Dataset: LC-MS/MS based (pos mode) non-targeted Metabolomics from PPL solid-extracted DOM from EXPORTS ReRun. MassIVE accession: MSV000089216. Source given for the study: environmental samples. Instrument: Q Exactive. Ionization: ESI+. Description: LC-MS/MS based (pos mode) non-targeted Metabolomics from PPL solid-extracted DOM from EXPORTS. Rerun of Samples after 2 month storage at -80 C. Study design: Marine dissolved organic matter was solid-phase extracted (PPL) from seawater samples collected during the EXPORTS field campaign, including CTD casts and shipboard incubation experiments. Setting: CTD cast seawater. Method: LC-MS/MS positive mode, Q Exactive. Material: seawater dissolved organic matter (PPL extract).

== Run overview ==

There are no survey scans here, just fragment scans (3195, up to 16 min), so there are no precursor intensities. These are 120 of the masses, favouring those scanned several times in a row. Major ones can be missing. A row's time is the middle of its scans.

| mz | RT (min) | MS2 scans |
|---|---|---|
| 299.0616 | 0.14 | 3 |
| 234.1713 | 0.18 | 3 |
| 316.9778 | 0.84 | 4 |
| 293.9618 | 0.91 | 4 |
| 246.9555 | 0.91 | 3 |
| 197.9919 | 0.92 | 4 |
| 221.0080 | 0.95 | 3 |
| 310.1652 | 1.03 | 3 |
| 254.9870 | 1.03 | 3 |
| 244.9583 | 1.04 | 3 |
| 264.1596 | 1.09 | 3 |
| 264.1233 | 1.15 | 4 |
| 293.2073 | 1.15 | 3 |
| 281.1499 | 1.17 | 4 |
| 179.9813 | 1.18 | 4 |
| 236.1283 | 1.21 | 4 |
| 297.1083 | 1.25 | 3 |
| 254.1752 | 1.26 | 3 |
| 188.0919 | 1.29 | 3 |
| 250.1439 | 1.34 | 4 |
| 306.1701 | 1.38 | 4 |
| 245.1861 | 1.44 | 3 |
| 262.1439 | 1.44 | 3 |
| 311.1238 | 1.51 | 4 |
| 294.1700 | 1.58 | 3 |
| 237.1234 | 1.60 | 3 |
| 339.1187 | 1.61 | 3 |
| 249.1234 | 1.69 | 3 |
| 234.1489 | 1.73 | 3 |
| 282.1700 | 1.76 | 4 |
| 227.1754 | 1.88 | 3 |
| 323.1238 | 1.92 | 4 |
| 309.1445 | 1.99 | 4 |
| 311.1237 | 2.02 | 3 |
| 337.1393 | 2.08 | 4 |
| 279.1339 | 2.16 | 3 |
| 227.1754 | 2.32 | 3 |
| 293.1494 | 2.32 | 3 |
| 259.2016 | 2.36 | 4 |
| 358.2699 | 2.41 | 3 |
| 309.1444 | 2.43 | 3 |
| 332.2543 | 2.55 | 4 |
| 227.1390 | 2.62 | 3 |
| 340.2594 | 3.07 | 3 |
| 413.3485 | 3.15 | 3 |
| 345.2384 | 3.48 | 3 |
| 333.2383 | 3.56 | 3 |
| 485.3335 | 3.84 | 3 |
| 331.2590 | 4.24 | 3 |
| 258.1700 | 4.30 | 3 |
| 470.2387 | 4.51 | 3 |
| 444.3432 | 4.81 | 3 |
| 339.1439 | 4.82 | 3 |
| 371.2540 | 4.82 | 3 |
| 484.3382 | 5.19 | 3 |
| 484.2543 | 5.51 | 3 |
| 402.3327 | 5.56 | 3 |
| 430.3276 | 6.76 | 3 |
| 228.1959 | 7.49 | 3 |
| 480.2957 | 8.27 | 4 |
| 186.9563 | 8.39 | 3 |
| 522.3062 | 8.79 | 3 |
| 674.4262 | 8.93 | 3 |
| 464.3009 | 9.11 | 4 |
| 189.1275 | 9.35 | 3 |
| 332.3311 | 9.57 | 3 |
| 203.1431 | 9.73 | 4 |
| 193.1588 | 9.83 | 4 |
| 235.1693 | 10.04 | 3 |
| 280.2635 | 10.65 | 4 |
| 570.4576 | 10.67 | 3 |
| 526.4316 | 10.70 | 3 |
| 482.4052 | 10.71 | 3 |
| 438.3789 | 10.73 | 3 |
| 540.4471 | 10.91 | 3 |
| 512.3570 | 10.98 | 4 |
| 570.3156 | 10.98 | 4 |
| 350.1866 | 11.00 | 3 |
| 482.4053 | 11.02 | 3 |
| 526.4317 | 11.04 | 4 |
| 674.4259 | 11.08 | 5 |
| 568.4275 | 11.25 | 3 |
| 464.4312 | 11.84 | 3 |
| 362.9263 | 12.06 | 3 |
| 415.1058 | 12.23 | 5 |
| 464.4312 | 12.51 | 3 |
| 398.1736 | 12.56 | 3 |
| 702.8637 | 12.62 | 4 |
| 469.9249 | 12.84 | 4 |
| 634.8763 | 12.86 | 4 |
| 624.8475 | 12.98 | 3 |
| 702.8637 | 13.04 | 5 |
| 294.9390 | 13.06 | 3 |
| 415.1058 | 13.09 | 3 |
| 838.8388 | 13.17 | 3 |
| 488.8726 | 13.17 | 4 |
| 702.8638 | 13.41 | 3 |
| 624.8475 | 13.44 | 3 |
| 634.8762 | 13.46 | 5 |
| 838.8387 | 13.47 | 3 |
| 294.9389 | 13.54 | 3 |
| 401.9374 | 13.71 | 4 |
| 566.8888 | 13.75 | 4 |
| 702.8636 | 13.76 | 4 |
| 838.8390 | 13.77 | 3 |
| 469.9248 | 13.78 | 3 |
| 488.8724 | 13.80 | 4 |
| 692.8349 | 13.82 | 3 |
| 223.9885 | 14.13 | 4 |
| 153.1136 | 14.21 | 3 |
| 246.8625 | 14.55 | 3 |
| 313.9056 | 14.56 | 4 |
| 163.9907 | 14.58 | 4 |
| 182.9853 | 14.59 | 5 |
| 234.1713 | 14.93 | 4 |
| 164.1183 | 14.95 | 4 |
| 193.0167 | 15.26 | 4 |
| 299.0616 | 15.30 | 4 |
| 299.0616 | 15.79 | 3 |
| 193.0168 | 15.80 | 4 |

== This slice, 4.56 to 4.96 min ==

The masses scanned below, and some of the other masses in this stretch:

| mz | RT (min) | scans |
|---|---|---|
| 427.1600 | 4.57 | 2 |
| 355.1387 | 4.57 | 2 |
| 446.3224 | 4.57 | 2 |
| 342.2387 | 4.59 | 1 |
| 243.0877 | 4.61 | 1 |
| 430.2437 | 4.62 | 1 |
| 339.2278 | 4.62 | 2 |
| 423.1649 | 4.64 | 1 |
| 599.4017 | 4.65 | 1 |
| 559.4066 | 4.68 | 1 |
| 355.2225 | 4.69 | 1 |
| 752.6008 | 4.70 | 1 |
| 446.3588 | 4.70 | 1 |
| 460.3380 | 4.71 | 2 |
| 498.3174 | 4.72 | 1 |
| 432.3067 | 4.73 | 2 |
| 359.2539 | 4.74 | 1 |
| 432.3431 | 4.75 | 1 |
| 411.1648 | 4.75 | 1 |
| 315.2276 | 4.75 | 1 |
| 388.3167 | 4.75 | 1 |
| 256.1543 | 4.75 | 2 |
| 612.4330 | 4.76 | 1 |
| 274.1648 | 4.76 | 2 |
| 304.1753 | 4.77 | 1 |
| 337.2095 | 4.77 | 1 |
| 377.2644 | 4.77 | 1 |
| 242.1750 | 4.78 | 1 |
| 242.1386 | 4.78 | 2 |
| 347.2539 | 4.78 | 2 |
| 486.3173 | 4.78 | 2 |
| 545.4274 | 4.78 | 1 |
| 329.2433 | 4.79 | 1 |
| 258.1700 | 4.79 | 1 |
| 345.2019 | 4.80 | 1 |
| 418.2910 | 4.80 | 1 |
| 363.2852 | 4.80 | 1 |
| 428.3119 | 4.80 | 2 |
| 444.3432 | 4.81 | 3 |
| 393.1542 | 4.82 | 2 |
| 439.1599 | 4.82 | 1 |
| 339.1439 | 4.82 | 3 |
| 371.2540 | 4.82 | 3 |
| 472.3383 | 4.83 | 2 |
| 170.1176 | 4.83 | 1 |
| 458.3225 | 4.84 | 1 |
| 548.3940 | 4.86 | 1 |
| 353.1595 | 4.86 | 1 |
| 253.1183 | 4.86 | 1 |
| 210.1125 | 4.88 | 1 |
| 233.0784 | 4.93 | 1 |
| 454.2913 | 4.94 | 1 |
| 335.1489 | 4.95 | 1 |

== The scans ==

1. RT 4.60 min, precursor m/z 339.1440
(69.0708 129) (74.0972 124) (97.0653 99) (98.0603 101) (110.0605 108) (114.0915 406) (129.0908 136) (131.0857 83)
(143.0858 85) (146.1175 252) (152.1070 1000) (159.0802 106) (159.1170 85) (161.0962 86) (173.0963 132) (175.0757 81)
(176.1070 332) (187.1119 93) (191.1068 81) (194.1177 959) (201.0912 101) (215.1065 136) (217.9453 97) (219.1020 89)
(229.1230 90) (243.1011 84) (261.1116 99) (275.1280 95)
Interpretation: Ion C17H23O7+, likely [M+H]+ of C17H22O7; structure open. Some main peaks are unassigned, so the spectrum may be mixed.

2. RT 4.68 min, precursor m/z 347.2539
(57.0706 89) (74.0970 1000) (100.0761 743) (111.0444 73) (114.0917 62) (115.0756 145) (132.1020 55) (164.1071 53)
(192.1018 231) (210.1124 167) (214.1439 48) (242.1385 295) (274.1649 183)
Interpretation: Tentative formulas, best first: C17H35N2O5+ 0.59. The first would be C17H34N2O5 as [M+H]+. If C17H35N2O5+: assigned product ions: 274.1649 C13H24NO5+, 214.1439 C11H20NO3+, 164.1071 C10H14NO+, 132.1020 C6H14NO2+, 115.0756 C6H11O2+, 114.0917 C6H12NO+, 111.0444 C6H7O2+, 100.0761 C5H10NO+, 74.0970 C4H12N+, 57.0706 C4H9+.

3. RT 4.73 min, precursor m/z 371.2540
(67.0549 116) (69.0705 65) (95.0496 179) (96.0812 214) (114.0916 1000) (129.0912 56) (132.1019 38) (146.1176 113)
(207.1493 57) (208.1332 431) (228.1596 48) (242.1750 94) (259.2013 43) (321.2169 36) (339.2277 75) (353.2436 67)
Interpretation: Ion C19H35N2O5+, likely [M+H]+ of C19H34N2O5; structure open. Confidence 0.89.
Annotated peaks:
67.0549: C5H7+
69.0705: C5H9+
95.0496: C6H7O+
96.0812: C6H10N+
114.0916: C6H12NO+
129.0912: C7H13O2+
146.1176: C7H16NO2+
207.1493: C12H19N2O+ loss of C7H16O4
208.1332: C12H18NO2+ loss of C7H17NO3
228.1596: C12H22NO3+ loss of C7H13NO2
242.1750: C13H24NO3+ loss of C6H11NO2
353.2436: C19H33N2O4+ loss of H2O

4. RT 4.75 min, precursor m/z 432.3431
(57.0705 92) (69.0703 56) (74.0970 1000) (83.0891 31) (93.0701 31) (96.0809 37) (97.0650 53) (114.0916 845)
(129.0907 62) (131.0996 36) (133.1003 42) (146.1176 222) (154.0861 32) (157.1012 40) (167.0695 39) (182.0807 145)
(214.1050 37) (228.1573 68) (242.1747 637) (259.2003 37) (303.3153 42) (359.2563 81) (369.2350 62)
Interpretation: Low-mass fragments fit 146.1176 C7H16NO2+, 114.0916 C6H12NO+, 97.0650 C6H9O+, 74.0970 C4H12N+, 69.0703 C5H9+, 57.0705 C4H9+.

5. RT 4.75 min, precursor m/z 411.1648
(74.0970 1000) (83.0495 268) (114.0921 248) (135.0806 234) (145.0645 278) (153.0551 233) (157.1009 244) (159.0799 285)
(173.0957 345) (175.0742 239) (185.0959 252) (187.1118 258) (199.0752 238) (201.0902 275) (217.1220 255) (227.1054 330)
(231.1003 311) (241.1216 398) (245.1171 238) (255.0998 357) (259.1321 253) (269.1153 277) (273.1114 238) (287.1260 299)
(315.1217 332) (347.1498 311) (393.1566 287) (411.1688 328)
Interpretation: Ion C20H27O9+, likely [M+H]+ of C20H26O9; structure open. This scan alone may not settle the call. Confidence 0.92.
Structure candidates for C20H26O9 [M+H]+, most likely first:
0.16 Bruceine D, CC1=CC(=O)C(O)C2(C)C1CC1OC(=O)C(O)C3(O)C4(C)OCC13C2C(O)C4O
0.05 13,21-dihydroeurycomanone, CC1=CC(=O)C(O)C2(C)C1CC1OC(=O)C(O)C3(O)C(C)C(O)C4(O)OCC13C42
0.79 none of these
Annotated peaks:
83.0495: C5H7O+
135.0806: C9H11O+
145.0645: C10H9O+
153.0551: C8H9O3+
157.1009: C12H13+
173.0957: C12H13O+
185.0959: C13H13O+
187.1118: C13H15O+
199.0752: C13H11O2+
217.1220: C14H17O2+ loss of C6H10O7
245.1171: C15H17O3+ loss of C5H10O6
347.1498: C19H23O6+ loss of CH2O2 + H2O
393.1566: C20H25O8+ loss of H2O
411.1688: C20H27O9+ (precursor)

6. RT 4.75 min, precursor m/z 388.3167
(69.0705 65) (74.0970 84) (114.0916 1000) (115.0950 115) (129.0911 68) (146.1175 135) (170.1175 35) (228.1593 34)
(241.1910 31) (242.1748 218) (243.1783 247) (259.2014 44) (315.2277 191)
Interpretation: Low-mass fragments fit 146.1175 C7H16NO2+, 129.0911 C7H13O2+, 114.0916 C6H12NO+, 74.0970 C4H12N+, 69.0705 C5H9+.

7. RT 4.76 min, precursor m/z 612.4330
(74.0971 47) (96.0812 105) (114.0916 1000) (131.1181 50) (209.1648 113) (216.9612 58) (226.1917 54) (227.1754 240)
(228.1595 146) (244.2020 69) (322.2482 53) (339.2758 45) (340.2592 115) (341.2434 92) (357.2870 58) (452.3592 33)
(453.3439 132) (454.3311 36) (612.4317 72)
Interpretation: Ion C31H58N5O7+, likely [M+H]+ of C31H57N5O7; structure open. Confidence 0.98.
Structure candidates for C31H57N5O7 [M+H]+, most likely first:
0.10 COC(=O)CCCCC(=O)NCCCCCC(=O)NCCCCCC(=O)NCCCCCC(=O)NCCCCCC(N)=O (in silico)
0.90 none of these
Annotated peaks:
74.0971: C4H12N+
96.0812: C6H10N+
114.0916: C6H12NO+
131.1181: C6H15N2O+
209.1648: C12H21N2O+
226.1917: C12H24N3O+
227.1754: C12H23N2O2+
228.1595: C12H22NO3+
244.2020: C12H26N3O2+
339.2758: C18H35N4O2+
357.2870: C18H37N4O3+
453.3439: C24H45N4O4+ loss of C7H13NO3
612.4317: C31H58N5O7+ (precursor)

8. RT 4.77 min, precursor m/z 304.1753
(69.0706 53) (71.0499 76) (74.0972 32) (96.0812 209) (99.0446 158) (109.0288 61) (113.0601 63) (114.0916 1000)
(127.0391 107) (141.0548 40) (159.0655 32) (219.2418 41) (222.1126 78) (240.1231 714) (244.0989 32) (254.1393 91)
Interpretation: Ion C14H26NO6+, likely [M+H]+ of C14H25NO6; structure open. Confidence 0.78.
Annotated peaks:
69.0706: C5H9+
71.0499: C4H7O+
96.0812: C6H10N+
99.0446: C5H7O2+
109.0288: C6H5O2+
113.0601: C6H9O2+ loss of C8H17NO4
114.0916: C6H12NO+ loss of C8H14O5
127.0391: C6H7O3+ loss of C8H19NO3
222.1126: C12H16NO3+
240.1231: C12H18NO4+
254.1393: C13H20NO4+

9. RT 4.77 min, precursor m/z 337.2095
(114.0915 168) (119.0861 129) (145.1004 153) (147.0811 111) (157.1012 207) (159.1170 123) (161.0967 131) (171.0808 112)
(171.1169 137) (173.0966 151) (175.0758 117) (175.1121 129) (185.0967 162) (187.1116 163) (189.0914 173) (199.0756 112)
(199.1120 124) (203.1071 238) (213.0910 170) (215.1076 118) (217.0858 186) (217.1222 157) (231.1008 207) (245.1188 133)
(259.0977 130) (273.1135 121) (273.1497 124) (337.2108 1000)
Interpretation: Ion C16H30N2NaO4+, likely [M+Na]+ of C16H30N2O4; structure open. Confidence 0.92. Likely class: Fatty Acyls. Another ion of the same compound would help confirm this.
Annotated peaks:
114.0915: C6H12NO+
119.0861: C9H11+
147.0811: C10H11O+
157.1012: C12H13+
159.1170: C12H15+
161.0967: C11H13O+
171.0808: C12H11O+
171.1169: C13H15+
173.0966: C12H13O+
175.0758: C11H11O2+
175.1121: C12H15O+
185.0967: C13H13O+
187.1116: C13H15O+
199.1120: C14H15O+
203.1071: C13H15O2+
217.1222: C14H17O2+
337.2108: C16H30N2NaO4+ (precursor)

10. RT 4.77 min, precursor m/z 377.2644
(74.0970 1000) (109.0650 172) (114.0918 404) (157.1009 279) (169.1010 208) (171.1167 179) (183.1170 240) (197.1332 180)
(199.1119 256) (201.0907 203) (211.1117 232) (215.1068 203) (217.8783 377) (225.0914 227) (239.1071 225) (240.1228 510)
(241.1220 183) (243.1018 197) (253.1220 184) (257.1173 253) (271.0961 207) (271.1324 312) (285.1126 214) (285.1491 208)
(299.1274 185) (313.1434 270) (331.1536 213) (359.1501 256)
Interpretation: Ion formula C18H37N2O6+; adduct and structure open. Another ion of the same compound would help confirm this. Some main peaks are unassigned, so the spectrum may be mixed.

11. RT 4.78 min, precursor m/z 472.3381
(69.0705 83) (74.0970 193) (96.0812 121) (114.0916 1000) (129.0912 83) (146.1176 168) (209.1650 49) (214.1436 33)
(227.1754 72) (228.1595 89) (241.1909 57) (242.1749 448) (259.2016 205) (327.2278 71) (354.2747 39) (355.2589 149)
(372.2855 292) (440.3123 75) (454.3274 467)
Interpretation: Ion C24H46N3O6+, likely [M+H]+ of C24H45N3O6; structure open. Confidence 0.98.
Annotated peaks:
69.0705: C5H9+
74.0970: C4H12N+
96.0812: C6H10N+
114.0916: C6H12NO+
129.0912: C7H13O2+
146.1176: C7H16NO2+
209.1650: C12H21N2O+
227.1754: C12H23N2O2+
228.1595: C12H22NO3+
241.1909: C13H25N2O2+
242.1749: C13H24NO3+
259.2016: C13H27N2O3+
327.2278: C17H31N2O4+ loss of C7H15NO2
440.3123: C23H42N3O5+ loss of CH4O

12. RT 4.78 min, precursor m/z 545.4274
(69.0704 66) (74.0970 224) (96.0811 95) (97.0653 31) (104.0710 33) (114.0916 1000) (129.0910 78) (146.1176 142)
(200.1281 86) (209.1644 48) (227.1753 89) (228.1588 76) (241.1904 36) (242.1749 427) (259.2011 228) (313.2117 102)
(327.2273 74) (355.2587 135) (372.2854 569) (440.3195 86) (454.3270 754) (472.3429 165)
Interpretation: Best ion formula, uncertain: C28H57N4O6+. Another ion of the same compound would help confirm this.

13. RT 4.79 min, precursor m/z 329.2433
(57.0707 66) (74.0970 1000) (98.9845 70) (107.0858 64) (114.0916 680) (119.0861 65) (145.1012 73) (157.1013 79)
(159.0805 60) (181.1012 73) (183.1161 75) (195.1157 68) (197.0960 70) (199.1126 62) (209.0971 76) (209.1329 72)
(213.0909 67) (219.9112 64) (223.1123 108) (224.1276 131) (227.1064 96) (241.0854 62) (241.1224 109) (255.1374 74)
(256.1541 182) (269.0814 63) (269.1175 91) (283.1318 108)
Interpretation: Best ion formula, uncertain: C17H33N2O4+. This scan alone may not settle the call. Confidence 0.69.
Annotated peaks:
57.0707: C4H9+
74.0970: C4H12N+
107.0858: C8H11+
114.0916: C6H12NO+
119.0861: C9H11+
145.1012: C11H13+
157.1013: C12H13+
159.0805: C11H11O+
256.1541: C13H22NO4+ loss of C4H11N

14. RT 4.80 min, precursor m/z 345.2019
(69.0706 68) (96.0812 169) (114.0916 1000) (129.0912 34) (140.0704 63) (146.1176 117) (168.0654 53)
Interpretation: Ion C16H29N2O6+, likely [M+H]+ of C16H28N2O6; structure open. Confidence 0.73.
Structure candidates for C16H28N2O6 [M+H]+, most likely first:
0.17 COC(=O)CCCCCNC(=O)C(=O)NCCCCCC(=O)OC (in silico)
0.83 none of these
Annotated peaks:
69.0706: C5H9+
96.0812: C6H10N+
114.0916: C6H12NO+
140.0704: C7H10NO2+
146.1176: C7H16NO2+ loss of C9H13NO4
168.0654: C8H10NO3+ loss of C8H19NO3

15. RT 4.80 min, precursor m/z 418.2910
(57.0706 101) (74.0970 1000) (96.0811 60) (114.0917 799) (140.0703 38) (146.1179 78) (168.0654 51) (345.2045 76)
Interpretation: Best ion formula, uncertain: C20H40N3O6+. Another ion of the same compound would help confirm this. Confidence 0.63.
Annotated peaks:
57.0706: C4H9+
74.0970: C4H12N+
96.0811: C6H10N+
114.0917: C6H12NO+
146.1179: C7H16NO2+
168.0654: C8H10NO3+

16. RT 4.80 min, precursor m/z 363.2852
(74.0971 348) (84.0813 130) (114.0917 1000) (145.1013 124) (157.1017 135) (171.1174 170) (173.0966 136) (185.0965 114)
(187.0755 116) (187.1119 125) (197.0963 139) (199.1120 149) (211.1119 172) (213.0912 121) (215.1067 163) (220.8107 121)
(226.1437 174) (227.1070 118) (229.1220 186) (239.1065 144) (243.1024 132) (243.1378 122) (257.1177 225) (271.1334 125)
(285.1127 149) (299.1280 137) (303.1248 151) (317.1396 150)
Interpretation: Tentative formulas, best first: C18H39N2O5+ 0.19. Low-mass fragments fit 157.1017 C12H13+, 145.1013 C11H13+, 114.0917 C6H12NO+, 84.0813 C5H10N+, 74.0971 C4H12N+.

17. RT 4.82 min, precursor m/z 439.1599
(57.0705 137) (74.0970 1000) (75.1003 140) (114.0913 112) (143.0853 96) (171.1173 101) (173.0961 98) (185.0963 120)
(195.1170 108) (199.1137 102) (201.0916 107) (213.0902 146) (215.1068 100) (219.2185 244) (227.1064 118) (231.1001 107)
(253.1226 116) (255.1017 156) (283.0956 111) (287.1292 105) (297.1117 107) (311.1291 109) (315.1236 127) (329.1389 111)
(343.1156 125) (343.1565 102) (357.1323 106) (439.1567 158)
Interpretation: Best ion formula, uncertain: C21H27O10+. This scan alone may not settle the call.

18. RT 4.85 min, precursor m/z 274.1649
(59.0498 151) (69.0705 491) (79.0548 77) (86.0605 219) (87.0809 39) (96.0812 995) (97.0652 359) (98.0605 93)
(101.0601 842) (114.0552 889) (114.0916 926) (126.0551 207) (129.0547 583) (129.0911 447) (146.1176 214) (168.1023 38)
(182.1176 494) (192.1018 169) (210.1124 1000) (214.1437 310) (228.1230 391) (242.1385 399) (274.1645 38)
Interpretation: Ion C13H24NO5+, likely [M+H]+ of C13H23NO5; structure open. Confidence 0.99. Likely class: Fatty Acyls.
Structure candidates for C13H23NO5 [M+H]+, most likely first:
0.11 COC(=O)CCCCCNC(=O)CCCC(=O)OC (in silico)
0.04 6-[(6-methoxy-6-oxohexyl)amino]-6-oxohexanoic acid, COC(=O)CCCCCNC(=O)CCCCC(=O)O
0.85 none of these
Annotated peaks:
59.0498: C3H7O+
69.0705: C5H9+
79.0548: C6H7+ loss of C7H17NO5
86.0605: C4H8NO+ loss of C9H16O4
96.0812: C6H10N+ loss of C7H14O5
97.0652: C6H9O+ loss of C7H15NO4
98.0605: C5H8NO+ loss of C8H16O4
101.0601: C5H9O2+ loss of C8H15NO3
114.0552: C5H8NO2+ loss of C8H16O3
114.0916: C6H12NO+ loss of C7H12O4
126.0551: C6H8NO2+ loss of C7H16O3
129.0547: C6H9O3+ loss of C7H15NO2
129.0911: C7H13O2+ loss of C6H11NO3
146.1176: C7H16NO2+ loss of C6H8O3
182.1176: C10H16NO2+ loss of C3H8O3
192.1018: C11H14NO2+
210.1124: C11H16NO3+
214.1437: C11H20NO3+ loss of C2H4O2
228.1230: C11H18NO4+ loss of C2H6O
242.1385: C12H20NO4+ loss of CH4O
274.1645: C13H24NO5+ (precursor)

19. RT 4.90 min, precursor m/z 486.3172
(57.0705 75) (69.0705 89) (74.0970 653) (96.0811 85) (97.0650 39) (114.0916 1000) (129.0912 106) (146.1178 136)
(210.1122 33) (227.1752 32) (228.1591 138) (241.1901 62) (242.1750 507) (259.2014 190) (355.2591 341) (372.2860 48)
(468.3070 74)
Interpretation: Ion C24H44N3O7+, likely [M+H]+ of C24H43N3O7; structure open. Confidence 0.99.
Structure candidates for C24H43N3O7 [M+H]+, most likely first:
0.16 COC(=O)CCCCCNC(=O)CCCCCNC(=O)CCCCCNC(=O)CCCC(=O)O (in silico)
0.05 O=C(O)CCCCCNC(=O)CCCCCNC(=O)CCCCCNC(=O)CCCCC(=O)O
0.79 none of these
Annotated peaks:
57.0705: C4H9+
69.0705: C5H9+
74.0970: C4H12N+
96.0811: C6H10N+
114.0916: C6H12NO+
129.0912: C7H13O2+
146.1178: C7H16NO2+
228.1591: C12H22NO3+
242.1750: C13H24NO3+
259.2014: C13H27N2O3+
372.2860: C19H38N3O4+ loss of C5H6O3
468.3070: C24H42N3O6+ loss of H2O

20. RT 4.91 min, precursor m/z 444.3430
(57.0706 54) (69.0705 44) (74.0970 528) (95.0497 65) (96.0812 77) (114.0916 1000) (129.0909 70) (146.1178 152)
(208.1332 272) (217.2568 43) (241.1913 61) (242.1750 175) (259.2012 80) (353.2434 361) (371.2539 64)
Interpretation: Low-mass fragments fit 146.1178 C7H16NO2+, 129.0909 C7H13O2+, 114.0916 C6H12NO+, 96.0812 C6H10N+, 95.0497 C6H7O+, 74.0970 C4H12N+.

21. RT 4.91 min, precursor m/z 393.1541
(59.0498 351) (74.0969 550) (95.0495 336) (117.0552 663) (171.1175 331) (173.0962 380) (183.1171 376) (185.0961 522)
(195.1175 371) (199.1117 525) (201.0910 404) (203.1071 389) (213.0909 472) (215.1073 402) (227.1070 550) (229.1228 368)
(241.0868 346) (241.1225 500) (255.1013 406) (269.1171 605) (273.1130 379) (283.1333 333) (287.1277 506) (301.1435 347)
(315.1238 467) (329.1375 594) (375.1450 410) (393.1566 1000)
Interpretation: Appears at about the same time as scan 5, and the two masses fit one molecule, C20H26O9, as [M+H]+ there and [M+H-H2O]+ here. That would make the ion C20H25O8+.
Annotated peaks:
59.0498: C3H7O+
95.0495: C6H7O+
117.0552: C5H9O3+
171.1175: C13H15+
173.0962: C12H13O+
183.1171: C14H15+
185.0961: C13H13O+
195.1175: C15H15+ loss of C5H10O8
199.1117: C14H15O+ loss of C6H10O7
201.0910: C13H13O2+ loss of C7H12O6
203.1071: C13H15O2+ loss of C7H10O6
213.0909: C14H13O2+ loss of C6H12O6
215.1073: C14H15O2+ loss of C6H10O6
227.1070: C15H15O2+ loss of C5H10O6
229.1228: C15H17O2+ loss of C5H8O6
241.0868: C15H13O3+ loss of C5H12O5
241.1225: C16H17O2+ loss of C4H8O6
255.1013: C16H15O3+ loss of C4H10O5
269.1171: C17H17O3+ loss of C3H8O5
273.1130: C16H17O4+ loss of C4H8O4
283.1333: C18H19O3+ loss of C2H6O5
287.1277: C17H19O4+ loss of C3H6O4
301.1435: C18H21O4+ loss of C2H4O4
315.1238: C18H19O5+ loss of C2H6O3
375.1450: C20H23O7+ loss of H2O
393.1566: C20H25O8+ (precursor)

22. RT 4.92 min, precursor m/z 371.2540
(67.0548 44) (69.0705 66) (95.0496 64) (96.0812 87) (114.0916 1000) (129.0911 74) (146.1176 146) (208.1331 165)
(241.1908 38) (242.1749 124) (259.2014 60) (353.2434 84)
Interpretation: Ion C19H35N2O5+, likely [M+H]+ of C19H34N2O5; structure open. Confidence 0.90. Likely class: Fatty Acyls.
Annotated peaks:
67.0548: C5H7+
69.0705: C5H9+
95.0496: C6H7O+
96.0812: C6H10N+
114.0916: C6H12NO+
129.0911: C7H13O2+
146.1176: C7H16NO2+
208.1331: C12H18NO2+ loss of C7H17NO3
242.1749: C13H24NO3+ loss of C6H11NO2
259.2014: C13H27N2O3+ loss of C6H8O2

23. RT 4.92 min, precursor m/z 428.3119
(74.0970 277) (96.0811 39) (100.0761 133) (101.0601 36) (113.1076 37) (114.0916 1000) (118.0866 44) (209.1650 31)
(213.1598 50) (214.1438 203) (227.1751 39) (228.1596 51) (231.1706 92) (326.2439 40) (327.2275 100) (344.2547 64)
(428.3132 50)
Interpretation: Ion formula C22H42N3O5+; adduct and structure open. Confidence 0.98. Likely class: Fatty Acyls.
Annotated peaks:
74.0970: C4H12N+
100.0761: C5H10NO+
114.0916: C6H12NO+
118.0866: C5H12NO2+
213.1598: C11H21N2O2+
214.1438: C11H20NO3+
228.1596: C12H22NO3+
231.1706: C11H23N2O3+ loss of C11H19NO2
344.2547: C17H34N3O4+ loss of C5H8O
428.3132: C22H42N3O5+ (precursor)

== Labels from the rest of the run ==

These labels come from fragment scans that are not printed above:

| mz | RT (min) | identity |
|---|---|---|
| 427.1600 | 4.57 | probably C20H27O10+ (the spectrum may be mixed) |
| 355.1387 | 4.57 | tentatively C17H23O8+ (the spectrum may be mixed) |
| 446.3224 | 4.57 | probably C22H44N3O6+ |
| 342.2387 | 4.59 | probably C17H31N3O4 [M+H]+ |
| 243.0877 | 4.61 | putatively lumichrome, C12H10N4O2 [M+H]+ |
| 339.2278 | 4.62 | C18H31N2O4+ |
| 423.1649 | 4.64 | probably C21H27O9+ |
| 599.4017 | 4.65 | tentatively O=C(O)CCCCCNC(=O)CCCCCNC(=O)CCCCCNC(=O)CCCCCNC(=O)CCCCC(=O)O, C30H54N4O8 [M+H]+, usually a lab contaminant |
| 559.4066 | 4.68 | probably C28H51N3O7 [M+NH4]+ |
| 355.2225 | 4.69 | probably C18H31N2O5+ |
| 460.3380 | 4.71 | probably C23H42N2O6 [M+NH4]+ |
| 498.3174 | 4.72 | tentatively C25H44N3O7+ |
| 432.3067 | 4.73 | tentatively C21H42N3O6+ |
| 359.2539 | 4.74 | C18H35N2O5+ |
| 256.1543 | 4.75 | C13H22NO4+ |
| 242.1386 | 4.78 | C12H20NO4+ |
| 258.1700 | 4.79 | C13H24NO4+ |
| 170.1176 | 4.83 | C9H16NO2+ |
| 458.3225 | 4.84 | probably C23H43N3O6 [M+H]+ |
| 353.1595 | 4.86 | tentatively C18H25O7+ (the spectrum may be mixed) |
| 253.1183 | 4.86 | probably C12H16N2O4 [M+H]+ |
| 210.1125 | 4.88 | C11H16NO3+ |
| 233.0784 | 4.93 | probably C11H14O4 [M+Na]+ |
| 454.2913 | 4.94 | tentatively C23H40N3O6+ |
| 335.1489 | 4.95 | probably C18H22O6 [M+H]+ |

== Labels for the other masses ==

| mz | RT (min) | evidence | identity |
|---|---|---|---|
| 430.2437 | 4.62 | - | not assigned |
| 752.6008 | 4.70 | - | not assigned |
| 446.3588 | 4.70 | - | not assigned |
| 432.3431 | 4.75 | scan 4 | not assigned |
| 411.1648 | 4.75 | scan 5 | probably C20H26O9 [M+H]+ |
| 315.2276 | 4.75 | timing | probably [M+H]+ of the molecule that gives 337.2095 (C16H30N2O4) |
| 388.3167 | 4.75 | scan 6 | not assigned |
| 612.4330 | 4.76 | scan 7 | probably C31H57N5O7 [M+H]+ |
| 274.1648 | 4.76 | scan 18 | probably C13H23NO5 [M+H]+ |
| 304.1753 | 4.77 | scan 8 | probably C14H25NO6 [M+H]+ |
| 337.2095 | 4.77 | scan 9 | probably C16H30N2O4 [M+Na]+ |
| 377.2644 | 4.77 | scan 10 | probably C18H37N2O6+ (the spectrum may be mixed) |
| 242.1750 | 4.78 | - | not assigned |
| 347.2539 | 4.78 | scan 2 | not assigned |
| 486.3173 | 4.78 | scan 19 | probably C24H43N3O7 [M+H]+ |
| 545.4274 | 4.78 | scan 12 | tentatively C28H57N4O6+ |
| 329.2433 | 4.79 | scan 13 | tentatively C17H33N2O4+ |
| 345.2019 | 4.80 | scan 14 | probably C16H28N2O6 [M+H]+ |
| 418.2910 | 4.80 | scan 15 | tentatively C20H40N3O6+ |
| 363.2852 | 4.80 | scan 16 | not assigned |
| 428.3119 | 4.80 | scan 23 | C22H42N3O5+ |
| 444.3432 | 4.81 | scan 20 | not assigned |
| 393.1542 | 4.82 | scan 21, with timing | probably [M+H-H2O]+ of the molecule that gives 411.1648 (C20H26O9) |
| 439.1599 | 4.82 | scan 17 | tentatively C21H27O10+ |
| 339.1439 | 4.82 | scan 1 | probably C17H22O7 [M+H]+ (the spectrum may be mixed) |
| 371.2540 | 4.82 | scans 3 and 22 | probably C19H34N2O5 [M+H]+ |
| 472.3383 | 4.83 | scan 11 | probably C24H45N3O6 [M+H]+ |
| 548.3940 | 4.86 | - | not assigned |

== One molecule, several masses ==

- At 4.75 min, 2 masses probably come from one molecule, C20H26O9: 411.1648 [M+H]+ and 393.1542 [M+H-H2O]+.
- At 4.77 min, 2 masses probably come from one molecule, C16H30N2O4: 337.2095 [M+Na]+ and 315.2276 [M+H]+.